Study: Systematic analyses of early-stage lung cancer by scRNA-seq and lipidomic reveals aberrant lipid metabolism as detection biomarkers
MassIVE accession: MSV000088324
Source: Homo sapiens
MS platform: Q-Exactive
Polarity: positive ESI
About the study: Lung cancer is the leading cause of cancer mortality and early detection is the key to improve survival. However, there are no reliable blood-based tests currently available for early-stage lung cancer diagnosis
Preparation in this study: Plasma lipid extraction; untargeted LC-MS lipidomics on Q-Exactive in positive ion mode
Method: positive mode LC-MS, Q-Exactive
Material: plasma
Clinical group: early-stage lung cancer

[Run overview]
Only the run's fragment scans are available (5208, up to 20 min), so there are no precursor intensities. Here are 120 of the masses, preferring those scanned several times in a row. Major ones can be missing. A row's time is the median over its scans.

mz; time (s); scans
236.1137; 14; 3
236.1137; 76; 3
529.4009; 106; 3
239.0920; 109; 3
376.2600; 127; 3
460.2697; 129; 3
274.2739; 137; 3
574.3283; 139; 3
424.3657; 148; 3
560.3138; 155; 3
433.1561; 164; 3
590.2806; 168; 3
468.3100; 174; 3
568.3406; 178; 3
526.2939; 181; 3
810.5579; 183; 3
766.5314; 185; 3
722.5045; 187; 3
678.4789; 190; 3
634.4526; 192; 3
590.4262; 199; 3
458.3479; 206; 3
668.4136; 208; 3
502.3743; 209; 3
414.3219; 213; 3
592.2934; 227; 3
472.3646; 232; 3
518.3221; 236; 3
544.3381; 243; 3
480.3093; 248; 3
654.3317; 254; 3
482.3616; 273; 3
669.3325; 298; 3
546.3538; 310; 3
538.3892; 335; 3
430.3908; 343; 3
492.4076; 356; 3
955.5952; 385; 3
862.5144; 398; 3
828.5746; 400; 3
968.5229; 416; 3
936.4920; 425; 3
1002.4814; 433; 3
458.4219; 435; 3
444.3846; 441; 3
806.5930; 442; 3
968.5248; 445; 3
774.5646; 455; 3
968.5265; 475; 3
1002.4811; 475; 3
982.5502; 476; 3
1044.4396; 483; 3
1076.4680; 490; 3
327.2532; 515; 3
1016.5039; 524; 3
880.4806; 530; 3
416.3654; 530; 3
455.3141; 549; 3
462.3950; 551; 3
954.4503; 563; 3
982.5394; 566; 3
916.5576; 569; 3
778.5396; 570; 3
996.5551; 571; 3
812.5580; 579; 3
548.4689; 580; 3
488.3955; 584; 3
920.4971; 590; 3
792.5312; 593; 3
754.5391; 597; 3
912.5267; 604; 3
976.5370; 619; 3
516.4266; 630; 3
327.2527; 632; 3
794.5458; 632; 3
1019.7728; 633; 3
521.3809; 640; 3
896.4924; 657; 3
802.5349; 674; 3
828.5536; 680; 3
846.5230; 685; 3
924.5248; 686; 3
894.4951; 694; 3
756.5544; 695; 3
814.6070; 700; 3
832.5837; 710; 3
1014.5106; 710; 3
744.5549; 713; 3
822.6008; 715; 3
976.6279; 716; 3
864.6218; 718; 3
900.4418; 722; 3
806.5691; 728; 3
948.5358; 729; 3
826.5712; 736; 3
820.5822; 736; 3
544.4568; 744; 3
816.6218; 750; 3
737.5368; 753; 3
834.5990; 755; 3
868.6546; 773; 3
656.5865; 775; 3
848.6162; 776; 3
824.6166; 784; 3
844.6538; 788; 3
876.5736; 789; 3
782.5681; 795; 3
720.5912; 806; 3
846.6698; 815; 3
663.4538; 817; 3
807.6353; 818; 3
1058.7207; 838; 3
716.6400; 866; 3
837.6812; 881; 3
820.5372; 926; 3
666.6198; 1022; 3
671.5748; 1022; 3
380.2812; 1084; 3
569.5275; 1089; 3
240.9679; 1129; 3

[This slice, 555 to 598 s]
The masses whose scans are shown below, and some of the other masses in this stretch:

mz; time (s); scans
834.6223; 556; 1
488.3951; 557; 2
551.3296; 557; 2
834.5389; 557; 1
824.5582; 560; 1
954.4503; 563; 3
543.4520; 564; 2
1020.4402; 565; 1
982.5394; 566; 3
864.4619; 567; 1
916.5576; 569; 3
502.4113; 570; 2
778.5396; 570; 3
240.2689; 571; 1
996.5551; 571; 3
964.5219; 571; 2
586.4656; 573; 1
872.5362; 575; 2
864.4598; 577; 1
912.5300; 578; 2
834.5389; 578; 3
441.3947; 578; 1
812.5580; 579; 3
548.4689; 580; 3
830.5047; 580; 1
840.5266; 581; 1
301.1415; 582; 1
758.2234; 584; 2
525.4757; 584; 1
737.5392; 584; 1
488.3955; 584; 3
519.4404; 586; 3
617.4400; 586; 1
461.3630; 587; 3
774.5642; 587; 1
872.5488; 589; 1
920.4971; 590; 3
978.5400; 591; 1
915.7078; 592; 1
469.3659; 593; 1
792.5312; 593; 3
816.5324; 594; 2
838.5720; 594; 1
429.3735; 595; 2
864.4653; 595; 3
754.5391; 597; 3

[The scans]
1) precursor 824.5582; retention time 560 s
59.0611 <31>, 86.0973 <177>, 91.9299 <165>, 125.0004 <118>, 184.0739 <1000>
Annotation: Likely the lipid PC 36:2 (C44H84NO8P, [M+K]+). Another ion of the same compound would help confirm this. Confidence 0.87.
Peak formulas, by exact mass: 86.0973 C5H12N+

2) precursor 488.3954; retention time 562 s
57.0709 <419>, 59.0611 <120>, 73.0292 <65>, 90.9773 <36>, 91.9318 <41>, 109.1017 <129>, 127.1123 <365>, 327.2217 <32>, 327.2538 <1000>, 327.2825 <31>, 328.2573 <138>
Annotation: Ion formula probably C27H54NO6+.
Peak formulas, by exact mass: 57.0709 C4H9+; 73.0292 C3H5O2+; 109.1017 C8H13+; 127.1123 C8H15O+; 327.2538 C19H35O4+

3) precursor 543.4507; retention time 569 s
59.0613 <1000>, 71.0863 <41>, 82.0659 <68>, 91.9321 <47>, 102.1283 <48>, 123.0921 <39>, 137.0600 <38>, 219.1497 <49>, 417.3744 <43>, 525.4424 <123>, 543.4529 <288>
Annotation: Losses from the precursor: H2O to 525.4424. Formula candidates: C34H59N2O3+, score 0.77. Top candidate: [M+H]+ of C34H58N2O3. Assuming C34H59N2O3+: assigned ions: 525.4424 C34H57N2O2+, 417.3744 C28H49O2+, 219.1497 C13H19N2O+, 102.1283 C6H16N+, 82.0659 C5H8N+, 71.0863 C5H11+, 59.0613 C2H7N2+.

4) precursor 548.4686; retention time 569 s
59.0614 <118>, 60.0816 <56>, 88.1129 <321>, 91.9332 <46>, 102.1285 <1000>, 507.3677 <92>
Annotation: Fragments with one fitting formula: 102.1285 C6H16N+, 88.1129 C5H14N+, 60.0816 C3H10N+, 59.0614 C2H7N2+.

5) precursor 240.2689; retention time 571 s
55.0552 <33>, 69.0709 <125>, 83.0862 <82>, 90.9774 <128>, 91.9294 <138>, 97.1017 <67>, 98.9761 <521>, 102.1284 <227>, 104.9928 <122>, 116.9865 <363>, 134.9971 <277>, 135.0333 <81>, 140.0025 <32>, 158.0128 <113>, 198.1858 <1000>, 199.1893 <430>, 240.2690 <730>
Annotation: Ion formula C16H34N+; adduct and structure open. This scan alone may not settle the call. Some main peaks are unassigned, so the spectrum may be mixed.

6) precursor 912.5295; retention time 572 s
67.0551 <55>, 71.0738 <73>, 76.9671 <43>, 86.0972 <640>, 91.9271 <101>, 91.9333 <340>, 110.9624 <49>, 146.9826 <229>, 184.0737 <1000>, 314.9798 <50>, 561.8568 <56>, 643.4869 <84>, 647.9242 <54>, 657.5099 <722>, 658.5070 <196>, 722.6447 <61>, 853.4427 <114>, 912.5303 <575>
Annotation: Fragments with one fitting formula: 86.0972 C5H12N+, 67.0551 C5H7+.

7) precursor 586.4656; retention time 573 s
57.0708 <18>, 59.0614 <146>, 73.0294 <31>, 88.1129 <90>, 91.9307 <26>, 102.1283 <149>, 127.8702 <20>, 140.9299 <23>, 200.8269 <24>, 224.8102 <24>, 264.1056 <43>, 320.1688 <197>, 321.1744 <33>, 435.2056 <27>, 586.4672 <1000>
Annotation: Fragments with one fitting formula: 102.1283 C6H16N+, 88.1129 C5H14N+, 73.0294 C3H5O2+, 59.0614 C2H7N2+, 57.0708 C4H9+.

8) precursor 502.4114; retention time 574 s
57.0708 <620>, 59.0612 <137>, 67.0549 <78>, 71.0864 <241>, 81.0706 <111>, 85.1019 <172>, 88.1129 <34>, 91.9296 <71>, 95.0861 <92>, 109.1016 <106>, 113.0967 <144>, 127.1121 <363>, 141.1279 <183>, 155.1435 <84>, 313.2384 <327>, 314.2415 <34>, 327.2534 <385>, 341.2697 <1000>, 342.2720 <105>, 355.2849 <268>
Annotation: Likely formula C28H52O6 ([M+NH4]+, ion C28H56NO6+). Confidence 0.96. Likely class: Glycerolipids.
Peak formulas, by exact mass: 57.0708 C4H9+; 67.0549 C5H7+; 71.0864 C5H11+; 81.0706 C6H9+; 85.1019 C6H13+; 95.0861 C7H11+; 109.1016 C8H13+; 113.0967 C7H13O+; 127.1121 C8H15O+; 141.1279 C9H17O+; 155.1435 C10H19O+; 313.2384 C18H33O4+; 327.2534 C19H35O4+; 341.2697 C20H37O4+; 355.2849 C21H39O4+

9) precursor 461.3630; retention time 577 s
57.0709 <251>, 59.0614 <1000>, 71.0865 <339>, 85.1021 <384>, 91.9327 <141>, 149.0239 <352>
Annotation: Ion formula C29H49O4+; adduct and structure open. Confidence 1.00. Likely class: Benzene and substituted derivatives.
Peak formulas, by exact mass: 57.0709 C4H9+; 71.0865 C5H11+; 85.1021 C6H13+; 149.0239 C8H5O3+

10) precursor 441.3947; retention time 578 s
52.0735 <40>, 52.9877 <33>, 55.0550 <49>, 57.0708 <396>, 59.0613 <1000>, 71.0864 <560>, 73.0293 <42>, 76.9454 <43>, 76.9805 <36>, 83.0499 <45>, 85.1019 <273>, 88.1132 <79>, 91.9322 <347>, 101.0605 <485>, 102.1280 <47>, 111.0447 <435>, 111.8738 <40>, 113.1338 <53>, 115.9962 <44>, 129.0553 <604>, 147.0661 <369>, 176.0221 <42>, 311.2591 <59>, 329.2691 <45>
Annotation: Likely formula C27H52O4 ([M+H]+, ion C27H53O4+). Confidence 0.89. Likely class: Fatty Acyls.
Structure candidates for C27H52O4 [M+H]+, most likely first: 0.14 CCCCCCCCCCCCCOC(=O)CCCCC(=O)OCCCCCCCC (in silico); 0.86 not listed
Peak formulas, by exact mass: 55.0550 C4H7+; 57.0708 C4H9+; 71.0864 C5H11+; 73.0293 C3H5O2+; 83.0499 C5H7O+; 85.1019 C6H13+; 101.0605 C5H9O2+; 111.0447 C6H7O2+; 113.1338 C8H17+; 129.0553 C6H9O3+; 147.0661 C6H11O4+; 311.2591 C19H35O3+; 329.2691 C19H37O4+

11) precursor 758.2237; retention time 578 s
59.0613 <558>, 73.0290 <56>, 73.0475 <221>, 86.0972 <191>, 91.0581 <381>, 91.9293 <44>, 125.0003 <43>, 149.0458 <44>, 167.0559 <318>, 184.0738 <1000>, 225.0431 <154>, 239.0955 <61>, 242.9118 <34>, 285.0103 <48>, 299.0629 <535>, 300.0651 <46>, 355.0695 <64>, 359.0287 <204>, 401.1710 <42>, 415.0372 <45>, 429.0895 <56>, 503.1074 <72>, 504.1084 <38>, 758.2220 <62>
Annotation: Reads as siloxane background ion. This scan alone may not settle the call. Confidence 0.93.

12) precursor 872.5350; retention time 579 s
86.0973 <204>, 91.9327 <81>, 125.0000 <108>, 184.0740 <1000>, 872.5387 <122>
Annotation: Ion formula probably C47H80NNaO10P+. Another ion of the same compound would help confirm this. Confidence 0.73.
Peak formulas, by exact mass: 86.0973 C5H12N+; 872.5387 C47H80NNaO10P+ (precursor)

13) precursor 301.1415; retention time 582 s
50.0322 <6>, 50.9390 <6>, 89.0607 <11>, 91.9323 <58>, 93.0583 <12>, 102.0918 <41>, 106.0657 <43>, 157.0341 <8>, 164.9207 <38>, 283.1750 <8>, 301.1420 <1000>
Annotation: Fragments with one fitting formula: 106.0657 C7H8N+, 89.0607 C4H9O2+.

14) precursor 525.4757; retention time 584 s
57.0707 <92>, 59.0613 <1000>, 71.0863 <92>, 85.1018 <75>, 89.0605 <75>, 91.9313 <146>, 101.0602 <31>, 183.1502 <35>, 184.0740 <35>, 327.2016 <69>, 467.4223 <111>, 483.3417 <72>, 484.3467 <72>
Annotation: Fragments with one fitting formula: 89.0605 C4H9O2+, 85.1018 C6H13+, 71.0863 C5H11+, 59.0613 C2H7N2+, 57.0707 C4H9+.

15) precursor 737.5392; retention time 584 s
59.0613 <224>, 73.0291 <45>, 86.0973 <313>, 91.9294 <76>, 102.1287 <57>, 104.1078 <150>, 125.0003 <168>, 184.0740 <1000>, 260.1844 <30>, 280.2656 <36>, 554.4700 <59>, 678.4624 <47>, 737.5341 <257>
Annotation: Fragments with one fitting formula: 104.1078 C5H14NO+, 102.1287 C6H16N+, 86.0973 C5H12N+, 59.0613 C2H7N2+.

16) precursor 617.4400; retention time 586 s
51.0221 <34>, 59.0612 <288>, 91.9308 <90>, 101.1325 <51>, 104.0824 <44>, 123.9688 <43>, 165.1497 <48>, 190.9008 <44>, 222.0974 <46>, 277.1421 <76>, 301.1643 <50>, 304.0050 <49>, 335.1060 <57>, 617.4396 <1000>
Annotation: Fragments with one fitting formula: 104.0824 C3H10N3O+, 101.1325 C7H17+, 59.0612 C2H7N2+.

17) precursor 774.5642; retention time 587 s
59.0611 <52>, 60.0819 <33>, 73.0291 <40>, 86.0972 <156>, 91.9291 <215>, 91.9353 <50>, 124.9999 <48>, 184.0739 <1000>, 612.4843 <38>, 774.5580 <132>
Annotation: Likely the lipid PC 34:2;O (C42H80NO9P, [M+H]+). Confidence 0.87.
Peak formulas, by exact mass: 86.0972 C5H12N+; 124.9999 C2H6O4P+; 184.0739 C5H15NO4P+

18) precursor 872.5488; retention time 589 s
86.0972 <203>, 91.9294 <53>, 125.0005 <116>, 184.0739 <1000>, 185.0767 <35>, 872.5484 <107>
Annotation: Ion formula probably C47H80NNaO10P+. Another ion of the same compound would help confirm this. Confidence 0.65.
Peak formulas, by exact mass: 86.0972 C5H12N+; 872.5484 C47H80NNaO10P+ (precursor)

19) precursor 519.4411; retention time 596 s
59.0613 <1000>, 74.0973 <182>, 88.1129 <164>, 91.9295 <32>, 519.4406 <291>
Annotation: Ion formula C31H60NaO4+; adduct and structure open. Another ion of the same compound would help confirm this. Some main peaks are unassigned, so the spectrum may be mixed.

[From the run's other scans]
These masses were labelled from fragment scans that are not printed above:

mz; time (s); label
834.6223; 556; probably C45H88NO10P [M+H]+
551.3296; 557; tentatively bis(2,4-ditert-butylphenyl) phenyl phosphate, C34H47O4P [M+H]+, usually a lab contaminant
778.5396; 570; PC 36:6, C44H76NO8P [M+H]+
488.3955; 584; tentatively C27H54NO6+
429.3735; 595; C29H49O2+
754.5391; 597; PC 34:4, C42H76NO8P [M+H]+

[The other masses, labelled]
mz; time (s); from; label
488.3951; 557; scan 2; tentatively C27H54NO6+
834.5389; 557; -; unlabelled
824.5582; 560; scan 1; likely PC 36:2, C44H84NO8P [M+K]+
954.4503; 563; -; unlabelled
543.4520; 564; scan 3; unlabelled
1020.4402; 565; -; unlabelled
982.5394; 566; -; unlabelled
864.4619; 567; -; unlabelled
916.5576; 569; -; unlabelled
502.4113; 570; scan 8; probably C28H52O6 [M+NH4]+
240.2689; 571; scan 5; probably C16H34N+ (the spectrum may be mixed)
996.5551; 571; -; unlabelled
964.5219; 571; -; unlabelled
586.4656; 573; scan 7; unlabelled
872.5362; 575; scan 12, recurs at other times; tentatively C47H80NNaO10P+ (perhaps background, or a peak's tail)
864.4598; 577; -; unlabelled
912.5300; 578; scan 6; unlabelled
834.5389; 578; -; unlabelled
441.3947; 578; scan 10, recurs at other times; probably C27H52O4 [M+H]+ (perhaps background, or a peak's tail)
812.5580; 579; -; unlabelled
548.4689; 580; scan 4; unlabelled
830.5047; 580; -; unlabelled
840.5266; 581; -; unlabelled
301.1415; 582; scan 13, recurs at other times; unlabelled (perhaps background, or a peak's tail)
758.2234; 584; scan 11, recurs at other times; probably a siloxane background ion (perhaps background, or a peak's tail)
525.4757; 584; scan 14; unlabelled
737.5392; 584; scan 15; unlabelled
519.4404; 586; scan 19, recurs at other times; probably C31H60NaO4+ (the spectrum may be mixed) (perhaps background, or a peak's tail)
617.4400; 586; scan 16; unlabelled
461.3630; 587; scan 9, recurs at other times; C29H49O4+ (perhaps background, or a peak's tail)
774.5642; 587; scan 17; likely PC 34:2;O, C42H80NO9P [M+H]+
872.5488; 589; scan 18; tentatively C47H80NNaO10P+
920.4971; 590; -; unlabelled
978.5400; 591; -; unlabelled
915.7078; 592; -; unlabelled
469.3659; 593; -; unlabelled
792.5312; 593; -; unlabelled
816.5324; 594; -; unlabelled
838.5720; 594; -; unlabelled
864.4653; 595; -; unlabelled